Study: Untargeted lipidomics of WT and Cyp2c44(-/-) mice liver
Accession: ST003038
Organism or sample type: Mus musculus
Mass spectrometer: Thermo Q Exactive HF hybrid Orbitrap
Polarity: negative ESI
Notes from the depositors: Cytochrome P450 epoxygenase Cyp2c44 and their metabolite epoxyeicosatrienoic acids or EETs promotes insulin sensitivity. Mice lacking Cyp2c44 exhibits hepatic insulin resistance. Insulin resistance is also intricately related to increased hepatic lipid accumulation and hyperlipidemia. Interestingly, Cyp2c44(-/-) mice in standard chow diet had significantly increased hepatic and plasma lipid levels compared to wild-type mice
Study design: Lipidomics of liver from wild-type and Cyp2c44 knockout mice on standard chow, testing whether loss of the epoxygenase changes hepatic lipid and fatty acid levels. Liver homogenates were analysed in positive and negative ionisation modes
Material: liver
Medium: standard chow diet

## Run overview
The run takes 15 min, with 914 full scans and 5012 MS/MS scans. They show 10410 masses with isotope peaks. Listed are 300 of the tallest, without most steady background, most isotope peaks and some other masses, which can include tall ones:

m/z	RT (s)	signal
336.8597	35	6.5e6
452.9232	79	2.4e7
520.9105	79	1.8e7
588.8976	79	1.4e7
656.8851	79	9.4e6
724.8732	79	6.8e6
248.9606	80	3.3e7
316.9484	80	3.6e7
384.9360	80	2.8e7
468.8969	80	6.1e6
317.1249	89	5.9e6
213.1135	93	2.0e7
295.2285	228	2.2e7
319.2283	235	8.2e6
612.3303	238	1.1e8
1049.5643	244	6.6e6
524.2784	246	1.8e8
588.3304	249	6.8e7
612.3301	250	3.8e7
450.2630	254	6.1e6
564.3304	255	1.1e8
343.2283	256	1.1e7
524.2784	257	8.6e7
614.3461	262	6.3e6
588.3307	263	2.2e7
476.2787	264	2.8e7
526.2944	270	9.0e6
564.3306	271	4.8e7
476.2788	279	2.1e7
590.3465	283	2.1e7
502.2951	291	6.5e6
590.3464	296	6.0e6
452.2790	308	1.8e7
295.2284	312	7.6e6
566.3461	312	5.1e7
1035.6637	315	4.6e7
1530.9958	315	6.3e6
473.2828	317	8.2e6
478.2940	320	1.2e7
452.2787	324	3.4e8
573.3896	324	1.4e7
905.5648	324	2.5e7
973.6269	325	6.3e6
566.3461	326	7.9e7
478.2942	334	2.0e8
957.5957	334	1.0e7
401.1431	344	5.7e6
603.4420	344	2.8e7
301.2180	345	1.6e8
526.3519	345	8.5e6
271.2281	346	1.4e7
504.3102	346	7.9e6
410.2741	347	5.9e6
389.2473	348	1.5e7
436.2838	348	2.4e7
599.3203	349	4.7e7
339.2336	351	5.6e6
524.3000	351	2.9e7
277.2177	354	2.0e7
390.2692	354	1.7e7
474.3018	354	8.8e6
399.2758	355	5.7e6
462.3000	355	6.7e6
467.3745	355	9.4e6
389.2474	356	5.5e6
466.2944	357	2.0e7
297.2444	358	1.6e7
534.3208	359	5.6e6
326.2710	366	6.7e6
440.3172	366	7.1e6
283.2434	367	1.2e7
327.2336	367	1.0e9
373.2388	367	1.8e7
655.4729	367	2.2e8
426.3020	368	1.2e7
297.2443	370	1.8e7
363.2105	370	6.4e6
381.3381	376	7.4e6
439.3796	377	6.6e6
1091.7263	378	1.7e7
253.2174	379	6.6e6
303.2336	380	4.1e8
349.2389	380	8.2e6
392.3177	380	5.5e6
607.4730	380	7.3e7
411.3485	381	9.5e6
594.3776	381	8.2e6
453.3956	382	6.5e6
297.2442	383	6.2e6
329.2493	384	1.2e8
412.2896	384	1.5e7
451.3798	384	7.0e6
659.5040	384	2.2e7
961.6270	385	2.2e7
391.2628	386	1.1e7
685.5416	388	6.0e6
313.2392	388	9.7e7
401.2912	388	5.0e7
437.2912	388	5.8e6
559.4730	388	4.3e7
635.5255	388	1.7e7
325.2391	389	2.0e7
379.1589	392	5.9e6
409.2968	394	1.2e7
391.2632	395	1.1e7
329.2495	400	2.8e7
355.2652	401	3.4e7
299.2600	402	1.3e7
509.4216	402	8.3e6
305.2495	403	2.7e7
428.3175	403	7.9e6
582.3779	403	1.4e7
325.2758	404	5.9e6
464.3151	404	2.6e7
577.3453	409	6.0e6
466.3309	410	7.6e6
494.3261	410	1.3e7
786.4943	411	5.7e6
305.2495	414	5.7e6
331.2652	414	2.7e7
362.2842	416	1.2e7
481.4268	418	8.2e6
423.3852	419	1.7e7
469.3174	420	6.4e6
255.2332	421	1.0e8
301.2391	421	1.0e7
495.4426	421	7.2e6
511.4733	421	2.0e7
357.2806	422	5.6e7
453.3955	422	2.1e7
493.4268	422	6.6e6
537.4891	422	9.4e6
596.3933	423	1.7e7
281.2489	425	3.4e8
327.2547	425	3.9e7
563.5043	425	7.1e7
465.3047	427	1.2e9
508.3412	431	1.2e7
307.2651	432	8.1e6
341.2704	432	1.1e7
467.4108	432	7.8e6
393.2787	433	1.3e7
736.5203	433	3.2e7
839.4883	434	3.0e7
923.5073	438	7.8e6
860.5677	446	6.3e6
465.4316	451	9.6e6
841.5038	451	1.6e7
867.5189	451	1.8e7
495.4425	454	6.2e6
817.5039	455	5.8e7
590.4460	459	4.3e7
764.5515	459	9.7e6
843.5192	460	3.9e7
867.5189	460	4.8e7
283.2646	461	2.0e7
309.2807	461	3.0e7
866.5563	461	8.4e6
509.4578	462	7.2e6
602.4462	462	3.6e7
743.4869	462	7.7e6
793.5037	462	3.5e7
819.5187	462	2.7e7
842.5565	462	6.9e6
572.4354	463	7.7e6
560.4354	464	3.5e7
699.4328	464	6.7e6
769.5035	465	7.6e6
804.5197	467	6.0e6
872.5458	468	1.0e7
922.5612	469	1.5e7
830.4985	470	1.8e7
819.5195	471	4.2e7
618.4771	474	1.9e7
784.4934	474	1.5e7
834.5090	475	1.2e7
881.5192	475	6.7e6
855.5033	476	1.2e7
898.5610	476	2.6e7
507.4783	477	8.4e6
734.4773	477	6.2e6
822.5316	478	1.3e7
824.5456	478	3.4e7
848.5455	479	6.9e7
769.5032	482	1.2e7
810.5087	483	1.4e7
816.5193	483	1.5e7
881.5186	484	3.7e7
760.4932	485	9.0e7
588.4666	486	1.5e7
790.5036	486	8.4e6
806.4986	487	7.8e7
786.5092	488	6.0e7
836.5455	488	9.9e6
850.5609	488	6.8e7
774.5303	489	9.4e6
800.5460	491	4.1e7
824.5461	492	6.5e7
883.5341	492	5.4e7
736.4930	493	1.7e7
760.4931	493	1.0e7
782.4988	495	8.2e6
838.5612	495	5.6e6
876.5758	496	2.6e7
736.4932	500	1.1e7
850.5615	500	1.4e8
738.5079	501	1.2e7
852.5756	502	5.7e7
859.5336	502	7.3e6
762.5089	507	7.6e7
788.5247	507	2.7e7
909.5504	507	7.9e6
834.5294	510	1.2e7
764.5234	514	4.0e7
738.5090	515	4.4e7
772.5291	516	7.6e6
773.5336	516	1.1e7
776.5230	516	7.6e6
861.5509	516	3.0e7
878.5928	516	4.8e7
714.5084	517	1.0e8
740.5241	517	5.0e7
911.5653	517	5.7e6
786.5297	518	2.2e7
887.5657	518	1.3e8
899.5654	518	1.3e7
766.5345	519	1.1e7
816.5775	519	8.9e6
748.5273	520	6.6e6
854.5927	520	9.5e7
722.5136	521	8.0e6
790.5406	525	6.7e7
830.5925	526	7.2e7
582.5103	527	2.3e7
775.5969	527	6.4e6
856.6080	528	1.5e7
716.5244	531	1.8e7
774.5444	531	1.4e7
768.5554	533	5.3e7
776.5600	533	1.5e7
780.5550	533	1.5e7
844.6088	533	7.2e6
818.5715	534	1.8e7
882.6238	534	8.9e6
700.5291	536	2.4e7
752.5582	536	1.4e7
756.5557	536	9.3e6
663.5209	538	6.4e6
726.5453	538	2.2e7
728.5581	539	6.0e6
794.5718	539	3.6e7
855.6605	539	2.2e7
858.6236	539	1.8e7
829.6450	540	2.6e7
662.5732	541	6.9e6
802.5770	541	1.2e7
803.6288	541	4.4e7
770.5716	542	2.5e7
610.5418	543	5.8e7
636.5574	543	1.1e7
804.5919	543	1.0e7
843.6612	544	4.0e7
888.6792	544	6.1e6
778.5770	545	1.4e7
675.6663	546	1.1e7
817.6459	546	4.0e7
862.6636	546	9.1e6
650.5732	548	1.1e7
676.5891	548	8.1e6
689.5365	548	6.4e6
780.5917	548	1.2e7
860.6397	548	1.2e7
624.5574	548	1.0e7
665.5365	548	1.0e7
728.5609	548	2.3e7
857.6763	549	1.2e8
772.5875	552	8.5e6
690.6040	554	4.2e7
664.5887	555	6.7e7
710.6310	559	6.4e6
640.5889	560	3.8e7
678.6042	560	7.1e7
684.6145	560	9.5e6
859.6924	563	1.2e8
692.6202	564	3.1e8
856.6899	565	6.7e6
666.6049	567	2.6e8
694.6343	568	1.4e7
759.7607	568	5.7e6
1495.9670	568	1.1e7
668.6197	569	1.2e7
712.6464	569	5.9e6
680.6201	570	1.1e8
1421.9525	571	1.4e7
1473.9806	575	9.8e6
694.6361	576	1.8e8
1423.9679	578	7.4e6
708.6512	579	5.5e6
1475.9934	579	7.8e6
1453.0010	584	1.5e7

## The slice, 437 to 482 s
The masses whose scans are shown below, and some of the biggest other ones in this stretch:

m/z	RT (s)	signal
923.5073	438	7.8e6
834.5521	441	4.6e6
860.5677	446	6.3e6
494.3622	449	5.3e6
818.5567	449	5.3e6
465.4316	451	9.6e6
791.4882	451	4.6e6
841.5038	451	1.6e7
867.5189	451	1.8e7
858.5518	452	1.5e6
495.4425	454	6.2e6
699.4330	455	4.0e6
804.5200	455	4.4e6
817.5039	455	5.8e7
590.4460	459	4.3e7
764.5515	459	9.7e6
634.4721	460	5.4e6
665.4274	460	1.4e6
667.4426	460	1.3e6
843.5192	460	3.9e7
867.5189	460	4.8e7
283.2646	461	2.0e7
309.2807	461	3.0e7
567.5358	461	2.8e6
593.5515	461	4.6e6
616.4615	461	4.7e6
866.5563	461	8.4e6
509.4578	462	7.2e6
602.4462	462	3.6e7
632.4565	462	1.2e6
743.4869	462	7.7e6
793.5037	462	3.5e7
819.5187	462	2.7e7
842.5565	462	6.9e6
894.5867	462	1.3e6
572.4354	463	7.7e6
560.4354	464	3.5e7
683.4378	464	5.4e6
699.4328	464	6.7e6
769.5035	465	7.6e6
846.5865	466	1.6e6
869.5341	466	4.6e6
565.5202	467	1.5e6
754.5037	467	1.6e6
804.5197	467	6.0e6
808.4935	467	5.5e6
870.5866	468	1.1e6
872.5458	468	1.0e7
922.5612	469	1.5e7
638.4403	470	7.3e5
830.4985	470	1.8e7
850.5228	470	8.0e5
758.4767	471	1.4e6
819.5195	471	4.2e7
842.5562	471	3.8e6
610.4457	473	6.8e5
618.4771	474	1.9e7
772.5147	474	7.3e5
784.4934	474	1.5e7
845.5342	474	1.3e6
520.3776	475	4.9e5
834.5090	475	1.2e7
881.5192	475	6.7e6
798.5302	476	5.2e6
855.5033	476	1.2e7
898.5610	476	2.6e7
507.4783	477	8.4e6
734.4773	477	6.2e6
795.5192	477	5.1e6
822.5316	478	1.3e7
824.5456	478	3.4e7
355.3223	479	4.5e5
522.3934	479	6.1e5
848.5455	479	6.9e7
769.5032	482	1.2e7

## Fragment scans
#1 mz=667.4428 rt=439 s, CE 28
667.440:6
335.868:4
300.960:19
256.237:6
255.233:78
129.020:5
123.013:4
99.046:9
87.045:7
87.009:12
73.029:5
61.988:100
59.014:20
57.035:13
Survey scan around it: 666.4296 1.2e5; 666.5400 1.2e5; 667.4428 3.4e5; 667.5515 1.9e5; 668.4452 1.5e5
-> By mass alone: 99.046 C5H7O2-, 87.045 C4H7O2-, 87.009 C3H3O3-, 73.029 C3H5O2-, 59.014 C2H3O2-, 57.035 C3H5O-. The spectrum may be mixed.

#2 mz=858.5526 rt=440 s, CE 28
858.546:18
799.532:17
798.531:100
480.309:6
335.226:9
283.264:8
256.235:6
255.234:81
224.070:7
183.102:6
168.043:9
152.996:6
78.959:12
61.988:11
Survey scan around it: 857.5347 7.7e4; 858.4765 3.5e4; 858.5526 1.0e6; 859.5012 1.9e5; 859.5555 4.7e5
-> Tentative composition C45H81NO12P-. This scan alone may not settle the call.
Peak formulas, by exact mass:
78.959 = O3P-
152.996 = C3H6O5P-
168.043 = C4H11NO4P-
183.102 = C10H15O3-
224.070 = C7H15NO5P-
255.234 = C16H31O2-
283.264 = C18H35O2-
480.309 = C23H47NO7P-
798.531 = C43H77NO10P- loss of C2H4O2
858.546 = precursor

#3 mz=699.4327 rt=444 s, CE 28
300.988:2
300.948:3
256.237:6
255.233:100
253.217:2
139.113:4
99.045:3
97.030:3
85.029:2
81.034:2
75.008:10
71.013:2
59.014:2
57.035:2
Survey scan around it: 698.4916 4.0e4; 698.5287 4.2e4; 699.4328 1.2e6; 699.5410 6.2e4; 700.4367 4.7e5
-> Tentative composition C37H63O12-.
Peak formulas, by exact mass:
75.008 = C2H3O3-
139.113 = C9H15O-
255.233 = C16H31O2-

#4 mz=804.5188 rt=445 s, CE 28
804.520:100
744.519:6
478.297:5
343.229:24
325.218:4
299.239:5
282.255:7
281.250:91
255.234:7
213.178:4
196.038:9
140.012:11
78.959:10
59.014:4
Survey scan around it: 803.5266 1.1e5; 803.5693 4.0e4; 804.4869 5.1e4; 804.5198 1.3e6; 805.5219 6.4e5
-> Composition C45H75NO9P-; not identified further.

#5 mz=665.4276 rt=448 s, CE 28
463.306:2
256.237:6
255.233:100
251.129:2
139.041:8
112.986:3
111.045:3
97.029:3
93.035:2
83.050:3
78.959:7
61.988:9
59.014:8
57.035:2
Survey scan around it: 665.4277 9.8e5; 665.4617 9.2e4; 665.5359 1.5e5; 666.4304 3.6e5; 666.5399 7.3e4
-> Likely formula C36H60O8 ([M+HCOO]-, ion C37H61O10-).
Peak formulas, by exact mass:
59.014 = C2H3O2-
139.041 = C7H7O3-
255.233 = C16H31O2-

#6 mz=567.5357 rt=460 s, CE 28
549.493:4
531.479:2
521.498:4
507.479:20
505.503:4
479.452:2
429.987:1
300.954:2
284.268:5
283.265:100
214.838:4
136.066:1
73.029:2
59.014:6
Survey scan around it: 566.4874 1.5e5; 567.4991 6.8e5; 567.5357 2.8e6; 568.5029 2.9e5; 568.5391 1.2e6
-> Possibly a dimer of the ion at 283.265. Formula candidates: C36H71O4- 0.88. Top candidate: [M-H]- of C36H72O4. Assuming C36H71O4-: assigned product ions: 507.479 C33H63O3-, 283.265 C18H35O2-, 59.014 C2H3O2-.

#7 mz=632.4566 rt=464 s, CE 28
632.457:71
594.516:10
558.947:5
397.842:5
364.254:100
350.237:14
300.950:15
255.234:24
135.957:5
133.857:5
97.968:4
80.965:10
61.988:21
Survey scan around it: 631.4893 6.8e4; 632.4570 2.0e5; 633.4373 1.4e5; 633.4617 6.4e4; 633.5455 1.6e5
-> Tentative composition C34H66NO7S-. Class: Fatty Acyls. This ion alone may not settle the call.
Peak formulas, by exact mass:
80.965 = HO3S-
255.234 = C16H31O2-
350.237 = C17H36NO4S-
364.254 = C18H38NO4S-
632.457 = precursor

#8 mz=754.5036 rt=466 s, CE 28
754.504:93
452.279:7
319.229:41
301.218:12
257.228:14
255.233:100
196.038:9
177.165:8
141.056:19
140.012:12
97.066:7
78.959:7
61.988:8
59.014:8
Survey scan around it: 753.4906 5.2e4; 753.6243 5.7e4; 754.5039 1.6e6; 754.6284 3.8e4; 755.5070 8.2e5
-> Likely formula C41H74NO9P ([M-H]-, ion C41H73NO9P-). Class: Glycerophospholipids.
Peak formulas, by exact mass:
59.014 = C2H3O2-
78.959 = O3P-
97.066 = C6H9O-
140.012 = C2H7NO4P-
141.056 = C7H9O3-
177.165 = C13H21-
196.038 = C5H11NO5P-
255.233 = C16H31O2-
257.228 = C19H29-
301.218 = C20H29O2-
319.229 = C20H31O3-
452.279 = C21H43NO7P-
754.504 = precursor

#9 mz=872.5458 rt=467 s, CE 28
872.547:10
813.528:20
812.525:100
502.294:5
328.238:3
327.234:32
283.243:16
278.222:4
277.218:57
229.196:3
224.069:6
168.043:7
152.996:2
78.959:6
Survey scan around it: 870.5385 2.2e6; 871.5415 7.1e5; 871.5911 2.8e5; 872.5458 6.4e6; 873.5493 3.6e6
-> Level 3: PC 18:3_22:6 | C48H78NO8P | [M+HCOO]-. Chain lengths come from the fragments; sn-positions and double-bond positions are open.
Peak formulas, by exact mass:
78.959 = O3P-
168.043 = C4H11NO4P-
224.069 = C7H15NO5P-
277.218 = C18H29O2-
283.243 = C21H31-
327.234 = C22H31O2-
502.294 = C25H45NO7P-
812.525 = C47H75NO8P- loss of C2H4O2
872.547 = precursor

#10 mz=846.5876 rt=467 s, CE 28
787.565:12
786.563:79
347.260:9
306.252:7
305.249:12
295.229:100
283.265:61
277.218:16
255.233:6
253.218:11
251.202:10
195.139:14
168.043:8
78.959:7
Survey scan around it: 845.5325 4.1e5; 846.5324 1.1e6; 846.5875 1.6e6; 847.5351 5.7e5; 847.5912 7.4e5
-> Likely formula C44H84NO9P ([M+HCOO]-, ion C45H85NO11P-). Class: Glycerophospholipids.
Peak formulas, by exact mass:
78.959 = O3P-
168.043 = C4H11NO4P-
195.139 = C12H19O2-
251.202 = C16H27O2-
253.218 = C16H29O2-
255.233 = C16H31O2-
277.218 = C18H29O2-
283.265 = C18H35O2-
295.229 = C18H31O3-
305.249 = C20H33O2-
347.260 = C22H35O3-

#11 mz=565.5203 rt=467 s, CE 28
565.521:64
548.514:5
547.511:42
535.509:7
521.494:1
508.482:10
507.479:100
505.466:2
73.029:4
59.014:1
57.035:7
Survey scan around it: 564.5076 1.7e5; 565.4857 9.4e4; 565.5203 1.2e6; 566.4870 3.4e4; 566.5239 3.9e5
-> Composition C36H69O4-; not identified further.
Peak formulas, by exact mass:
57.035 = C3H5O-
73.029 = C3H5O2-
507.479 = C33H63O3- loss of C3H6O
535.509 = C35H67O3- loss of CH2O
547.511 = C36H67O3- loss of H2O
565.521 = precursor

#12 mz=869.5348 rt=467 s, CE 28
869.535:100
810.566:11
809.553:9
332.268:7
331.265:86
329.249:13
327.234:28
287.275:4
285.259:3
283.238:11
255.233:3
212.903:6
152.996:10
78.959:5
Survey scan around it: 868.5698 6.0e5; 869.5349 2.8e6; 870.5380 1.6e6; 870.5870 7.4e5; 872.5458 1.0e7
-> Lipid: PG 44:10 (C50H79O10P, [M-H]-).
Peak formulas, by exact mass:
78.959 = O3P-
152.996 = C3H6O5P-
287.275 = C21H35-
327.234 = C22H31O2-
329.249 = C22H33O2-
331.265 = C22H35O2-
869.535 = precursor

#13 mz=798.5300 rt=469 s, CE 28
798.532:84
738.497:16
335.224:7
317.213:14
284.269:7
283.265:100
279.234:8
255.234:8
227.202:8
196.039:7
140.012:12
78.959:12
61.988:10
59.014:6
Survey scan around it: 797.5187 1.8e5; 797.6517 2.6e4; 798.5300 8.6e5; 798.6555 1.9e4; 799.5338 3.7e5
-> Composition C43H77NO10P-; not identified further. Class: Glycerophospholipids.
Peak formulas, by exact mass:
59.014 = C2H3O2-
78.959 = O3P-
140.012 = C2H7NO4P-
196.039 = C5H11NO5P-
227.202 = C14H27O2-
255.234 = C16H31O2-
279.234 = C18H31O2-
283.265 = C18H35O2-
317.213 = C20H29O3-
335.224 = C20H31O4-
798.532 = precursor

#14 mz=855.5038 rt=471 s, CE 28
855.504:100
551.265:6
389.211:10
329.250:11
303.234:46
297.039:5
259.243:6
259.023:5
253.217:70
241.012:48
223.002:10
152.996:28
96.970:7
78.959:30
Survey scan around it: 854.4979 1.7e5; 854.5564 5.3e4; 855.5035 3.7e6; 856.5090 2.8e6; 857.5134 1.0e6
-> phosphatidylinositol; PI 16:1_20:4; C45H77O13P; [M-H]-.
Peak formulas, by exact mass:
78.959 = O3P-
96.970 = H2O4P-
152.996 = C3H6O5P-
223.002 = C6H8O7P-
241.012 = C6H10O8P-
253.217 = C16H29O2-
259.023 = C6H12O9P-
259.243 = C19H31-
297.039 = C9H14O9P-
303.234 = C20H31O2-
329.250 = C22H33O2-
389.211 = C19H34O6P-
551.265 = C25H44O11P-
855.504 = precursor

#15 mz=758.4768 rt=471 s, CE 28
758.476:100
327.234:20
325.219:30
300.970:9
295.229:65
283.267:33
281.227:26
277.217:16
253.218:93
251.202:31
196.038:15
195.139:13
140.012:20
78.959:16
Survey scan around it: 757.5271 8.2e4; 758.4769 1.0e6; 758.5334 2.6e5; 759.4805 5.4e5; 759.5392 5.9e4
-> Lipid: PE 16:2_22:6 (C43H70NO8P, [M-H]-).
Peak formulas, by exact mass:
78.959 = O3P-
140.012 = C2H7NO4P-
195.139 = C12H19O2-
196.038 = C5H11NO5P-
251.202 = C16H27O2-
253.218 = C16H29O2-
277.217 = C18H29O2-
295.229 = C18H31O3-
325.219 = C22H29O2-
327.234 = C22H31O2-
758.476 = precursor

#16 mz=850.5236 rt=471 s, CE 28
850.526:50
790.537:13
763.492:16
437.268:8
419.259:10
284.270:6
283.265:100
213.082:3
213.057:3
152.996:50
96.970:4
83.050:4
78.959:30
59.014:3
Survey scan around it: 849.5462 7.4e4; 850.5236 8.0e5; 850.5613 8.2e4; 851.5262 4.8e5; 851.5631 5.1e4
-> Composition C46H77NO11P-; not identified further. Class: Glycerophospholipids.
Peak formulas, by exact mass:
78.959 = O3P-
83.050 = C5H7O-
96.970 = H2O4P-
152.996 = C3H6O5P-
283.265 = C18H35O2-
763.492 = C43H72O9P- loss of C3H5NO2
850.526 = precursor

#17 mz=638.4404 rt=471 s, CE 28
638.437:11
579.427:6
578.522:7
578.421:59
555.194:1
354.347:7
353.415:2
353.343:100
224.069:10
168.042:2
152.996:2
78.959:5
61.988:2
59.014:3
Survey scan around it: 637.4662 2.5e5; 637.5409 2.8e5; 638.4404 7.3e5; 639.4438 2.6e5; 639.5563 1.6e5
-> lysophosphatidylcholine; LPC 23:0; C31H64NO7P; [M+HCOO]-.
Peak formulas, by exact mass:
78.959 = O3P-
224.069 = C7H15NO5P-
353.343 = C23H45O2-
578.421 = C30H61NO7P- loss of C2H4O2
638.437 = precursor

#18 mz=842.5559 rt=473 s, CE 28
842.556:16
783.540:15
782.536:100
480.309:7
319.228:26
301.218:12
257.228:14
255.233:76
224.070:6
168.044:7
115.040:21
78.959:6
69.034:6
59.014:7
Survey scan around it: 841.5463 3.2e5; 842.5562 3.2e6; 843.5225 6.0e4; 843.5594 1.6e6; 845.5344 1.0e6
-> Composition C45H81NO11P-; not identified further. Class: Glycerophospholipids.
Peak formulas, by exact mass:
59.014 = C2H3O2-
69.034 = C4H5O-
78.959 = O3P-
115.040 = C5H7O3-
168.044 = C4H11NO4P-
224.070 = C7H15NO5P-
255.233 = C16H31O2-
257.228 = C19H29-
301.218 = C20H29O2-
319.228 = C20H31O3-
480.309 = C23H47NO7P-
782.536 = C43H77NO9P- loss of C2H4O2
842.556 = precursor

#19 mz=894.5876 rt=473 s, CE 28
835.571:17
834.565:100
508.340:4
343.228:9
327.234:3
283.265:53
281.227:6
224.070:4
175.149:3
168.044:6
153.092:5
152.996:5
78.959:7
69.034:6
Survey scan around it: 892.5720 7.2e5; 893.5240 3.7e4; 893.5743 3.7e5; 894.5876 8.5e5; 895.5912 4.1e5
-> [M+HCOO]- of PC 40:6;O, C48H84NO9P.
Peak formulas, by exact mass:
69.034 = C4H5O-
78.959 = O3P-
152.996 = C3H6O5P-
153.092 = C9H13O2-
168.044 = C4H11NO4P-
224.070 = C7H15NO5P-
281.227 = C21H29-
283.265 = C18H35O2-
343.228 = C22H31O3-
508.340 = C25H51NO7P-
834.565 = C47H81NO9P- loss of C2H4O2

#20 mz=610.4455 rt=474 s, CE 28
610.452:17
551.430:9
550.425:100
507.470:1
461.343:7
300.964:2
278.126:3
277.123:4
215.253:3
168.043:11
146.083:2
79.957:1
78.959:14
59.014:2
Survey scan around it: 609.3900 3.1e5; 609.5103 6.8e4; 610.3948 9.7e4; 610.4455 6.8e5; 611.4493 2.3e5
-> Precursor ion composition C31H65NO8P-; no structure assigned.
Peak formulas, by exact mass:
78.959 = O3P-
168.043 = C4H11NO4P-
550.425 = C29H61NO6P- loss of C2H4O2
610.452 = precursor

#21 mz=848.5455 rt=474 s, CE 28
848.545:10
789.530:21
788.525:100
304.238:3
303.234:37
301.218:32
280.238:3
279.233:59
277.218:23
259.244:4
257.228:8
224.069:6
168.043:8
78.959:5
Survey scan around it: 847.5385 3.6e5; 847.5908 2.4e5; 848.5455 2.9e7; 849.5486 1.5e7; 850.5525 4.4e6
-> Lipid: PC 38:7 (C46H78NO8P, [M+HCOO]-).
Peak formulas, by exact mass:
78.959 = O3P-
168.043 = C4H11NO4P-
224.069 = C7H15NO5P-
257.228 = C19H29-
277.218 = C18H29O2-
279.233 = C18H31O2-
301.218 = C20H29O2-
303.234 = C20H31O2-
788.525 = C45H75NO8P- loss of C2H4O2
848.545 = precursor

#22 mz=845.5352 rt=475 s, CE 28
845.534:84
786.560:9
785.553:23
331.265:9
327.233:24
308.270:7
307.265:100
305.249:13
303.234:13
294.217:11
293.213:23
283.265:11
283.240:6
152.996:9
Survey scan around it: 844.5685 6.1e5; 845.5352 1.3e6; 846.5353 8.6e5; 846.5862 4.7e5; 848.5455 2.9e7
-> Fragments are those of a phosphatidylglycerol (or its isomer BMP). Mass fits PG 42:8, C48H79O10P, as [M-H]-.
Peak formulas, by exact mass:
152.996 = C3H6O5P-
283.265 = C18H35O2-
293.213 = C18H29O3-
303.234 = C20H31O2-
305.249 = C20H33O2-
307.265 = C20H35O2-
327.233 = C22H31O2-
331.265 = C22H35O2-
845.534 = precursor

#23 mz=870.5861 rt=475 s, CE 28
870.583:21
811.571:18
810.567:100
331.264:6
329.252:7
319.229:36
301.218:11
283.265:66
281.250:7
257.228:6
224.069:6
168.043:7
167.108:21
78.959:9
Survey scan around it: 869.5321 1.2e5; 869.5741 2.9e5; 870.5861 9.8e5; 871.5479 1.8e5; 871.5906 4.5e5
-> Likely formula C46H84NO9P ([M+HCOO]-, ion C47H85NO11P-). Class: Glycerophospholipids.
Peak formulas, by exact mass:
78.959 = O3P-
167.108 = C10H15O2-
168.043 = C4H11NO4P-
224.069 = C7H15NO5P-
257.228 = C19H29-
281.250 = C18H33O2-
283.265 = C18H35O2-
301.218 = C20H29O2-
319.229 = C20H31O3-
331.264 = C22H35O2-
810.567 = C45H81NO9P- loss of C2H4O2
870.583 = precursor

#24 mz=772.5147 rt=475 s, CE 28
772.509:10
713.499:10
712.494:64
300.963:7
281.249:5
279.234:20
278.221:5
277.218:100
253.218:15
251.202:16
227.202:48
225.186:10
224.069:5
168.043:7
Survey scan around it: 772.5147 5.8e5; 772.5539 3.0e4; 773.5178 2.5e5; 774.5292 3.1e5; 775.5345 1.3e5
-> Level 3: PC 14:0_18:3 | C40H74NO8P | [M+HCOO]-.
Peak formulas, by exact mass:
168.043 = C4H11NO4P-
224.069 = C7H15NO5P-
225.186 = C14H25O2-
227.202 = C14H27O2-
251.202 = C16H27O2-
253.218 = C16H29O2-
277.218 = C18H29O2-
279.234 = C18H31O2-
281.249 = C18H33O2-
712.494 = C39H71NO8P- loss of C2H4O2
772.509 = precursor

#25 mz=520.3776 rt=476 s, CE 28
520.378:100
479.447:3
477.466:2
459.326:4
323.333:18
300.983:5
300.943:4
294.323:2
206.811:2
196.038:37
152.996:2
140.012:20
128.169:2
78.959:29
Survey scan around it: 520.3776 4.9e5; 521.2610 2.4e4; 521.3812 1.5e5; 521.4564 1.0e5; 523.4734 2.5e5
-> Composition C27H55NO6P-; not identified further. Class: Glycerophospholipids.
Peak formulas, by exact mass:
78.959 = O3P-
140.012 = C2H7NO4P-
152.996 = C3H6O5P-
196.038 = C5H11NO5P-
323.333 = C22H43O-
459.326 = C25H48O5P- loss of C2H7NO
520.378 = precursor

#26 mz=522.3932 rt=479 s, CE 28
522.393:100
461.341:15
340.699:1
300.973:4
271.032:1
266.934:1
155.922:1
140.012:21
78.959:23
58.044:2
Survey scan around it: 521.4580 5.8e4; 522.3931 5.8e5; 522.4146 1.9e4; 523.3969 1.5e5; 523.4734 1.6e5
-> Composition C27H57NO6P-; not identified further.
Peak formulas, by exact mass:
78.959 = O3P-
140.012 = C2H7NO4P-
461.341 = C25H50O5P- loss of C2H7NO
522.393 = precursor

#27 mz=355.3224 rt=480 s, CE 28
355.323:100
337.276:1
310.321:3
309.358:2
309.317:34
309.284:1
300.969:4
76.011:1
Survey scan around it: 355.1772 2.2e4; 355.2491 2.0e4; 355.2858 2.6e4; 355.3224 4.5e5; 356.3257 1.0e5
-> Composition C22H43O3-; not identified further. Class: Fatty Acyls.
Peak formulas, by exact mass:
309.317 = C21H41O- loss of CH2O2
355.323 = precursor

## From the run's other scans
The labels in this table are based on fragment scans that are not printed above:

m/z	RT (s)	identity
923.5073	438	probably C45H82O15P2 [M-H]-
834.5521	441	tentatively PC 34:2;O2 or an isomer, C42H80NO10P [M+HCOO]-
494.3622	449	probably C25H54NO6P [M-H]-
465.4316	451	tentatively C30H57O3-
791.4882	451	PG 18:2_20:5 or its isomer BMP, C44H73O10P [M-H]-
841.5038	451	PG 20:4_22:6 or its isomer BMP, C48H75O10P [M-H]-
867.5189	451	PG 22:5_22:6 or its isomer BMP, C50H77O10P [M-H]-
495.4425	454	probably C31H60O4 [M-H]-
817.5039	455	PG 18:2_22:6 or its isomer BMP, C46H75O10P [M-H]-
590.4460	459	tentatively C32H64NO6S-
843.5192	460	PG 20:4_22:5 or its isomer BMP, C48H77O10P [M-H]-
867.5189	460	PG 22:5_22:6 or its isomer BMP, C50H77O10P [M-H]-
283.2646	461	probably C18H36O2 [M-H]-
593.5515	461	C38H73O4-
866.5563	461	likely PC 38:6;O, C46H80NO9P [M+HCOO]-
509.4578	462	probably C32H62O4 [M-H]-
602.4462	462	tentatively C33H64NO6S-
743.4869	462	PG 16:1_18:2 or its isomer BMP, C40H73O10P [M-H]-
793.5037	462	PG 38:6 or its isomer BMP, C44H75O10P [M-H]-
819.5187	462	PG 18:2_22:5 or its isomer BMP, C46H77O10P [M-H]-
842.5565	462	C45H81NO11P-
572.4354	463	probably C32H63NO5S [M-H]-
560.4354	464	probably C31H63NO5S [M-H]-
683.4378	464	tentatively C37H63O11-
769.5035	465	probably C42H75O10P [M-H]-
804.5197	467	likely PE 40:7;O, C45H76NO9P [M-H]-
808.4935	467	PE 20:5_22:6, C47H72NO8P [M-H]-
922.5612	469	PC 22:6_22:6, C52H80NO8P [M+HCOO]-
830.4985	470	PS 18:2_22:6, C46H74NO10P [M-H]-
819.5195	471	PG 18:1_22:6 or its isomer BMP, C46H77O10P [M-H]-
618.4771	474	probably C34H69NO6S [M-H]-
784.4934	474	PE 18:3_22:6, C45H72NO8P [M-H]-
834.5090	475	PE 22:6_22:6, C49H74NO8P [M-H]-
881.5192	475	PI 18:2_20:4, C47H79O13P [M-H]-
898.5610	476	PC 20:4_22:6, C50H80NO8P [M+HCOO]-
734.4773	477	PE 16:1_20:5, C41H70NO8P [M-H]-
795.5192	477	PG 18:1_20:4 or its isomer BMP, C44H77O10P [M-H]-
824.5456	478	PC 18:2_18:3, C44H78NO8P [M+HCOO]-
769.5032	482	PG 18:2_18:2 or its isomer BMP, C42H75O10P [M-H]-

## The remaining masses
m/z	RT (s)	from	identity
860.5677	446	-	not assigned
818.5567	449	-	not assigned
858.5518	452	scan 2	tentatively C45H81NO12P-
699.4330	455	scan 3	tentatively C37H63O12-
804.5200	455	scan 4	probably C45H75NO9P-
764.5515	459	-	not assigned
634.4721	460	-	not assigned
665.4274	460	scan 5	probably C36H60O8 [M+HCOO]-
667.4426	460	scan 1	not assigned
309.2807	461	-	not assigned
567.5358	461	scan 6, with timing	probably [2M-H]- of the molecule that gives 283.2646 (C18H36O2)
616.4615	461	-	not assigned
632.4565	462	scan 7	tentatively C34H66NO7S-
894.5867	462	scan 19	PC 40:6;O, C48H84NO9P [M+HCOO]-
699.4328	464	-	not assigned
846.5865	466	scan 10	probably C44H84NO9P [M+HCOO]-
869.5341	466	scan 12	PG 44:10 or its isomer BMP, C50H79O10P [M-H]-
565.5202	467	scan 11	C36H69O4-
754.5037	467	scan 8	probably C41H74NO9P [M-H]-
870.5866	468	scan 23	probably C46H84NO9P [M+HCOO]-
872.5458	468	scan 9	PC 18:3_22:6, C48H78NO8P [M+HCOO]-
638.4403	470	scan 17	LPC 23:0, C31H64NO7P [M+HCOO]-
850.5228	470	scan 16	C46H77NO11P-
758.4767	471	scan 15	PE 16:2_22:6, C43H70NO8P [M-H]-
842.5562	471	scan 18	C45H81NO11P-
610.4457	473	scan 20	C31H65NO8P-
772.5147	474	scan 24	PC 14:0_18:3, C40H74NO8P [M+HCOO]-
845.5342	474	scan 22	PG 42:8 or its isomer BMP, C48H79O10P [M-H]-
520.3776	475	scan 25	C27H55NO6P-
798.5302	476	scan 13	C43H77NO10P-
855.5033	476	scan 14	PI 16:1_20:4, C45H77O13P [M-H]-
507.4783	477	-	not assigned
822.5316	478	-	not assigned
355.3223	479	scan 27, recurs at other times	C22H43O3- (perhaps background, or a peak's tail)
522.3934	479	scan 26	C27H57NO6P-
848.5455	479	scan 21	PC 38:7, C46H78NO8P [M+HCOO]-

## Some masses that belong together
- At 461 s, 2 masses probably come from one molecule, C18H36O2: 283.2646 [M-H]- and 567.5358 [2M-H]-.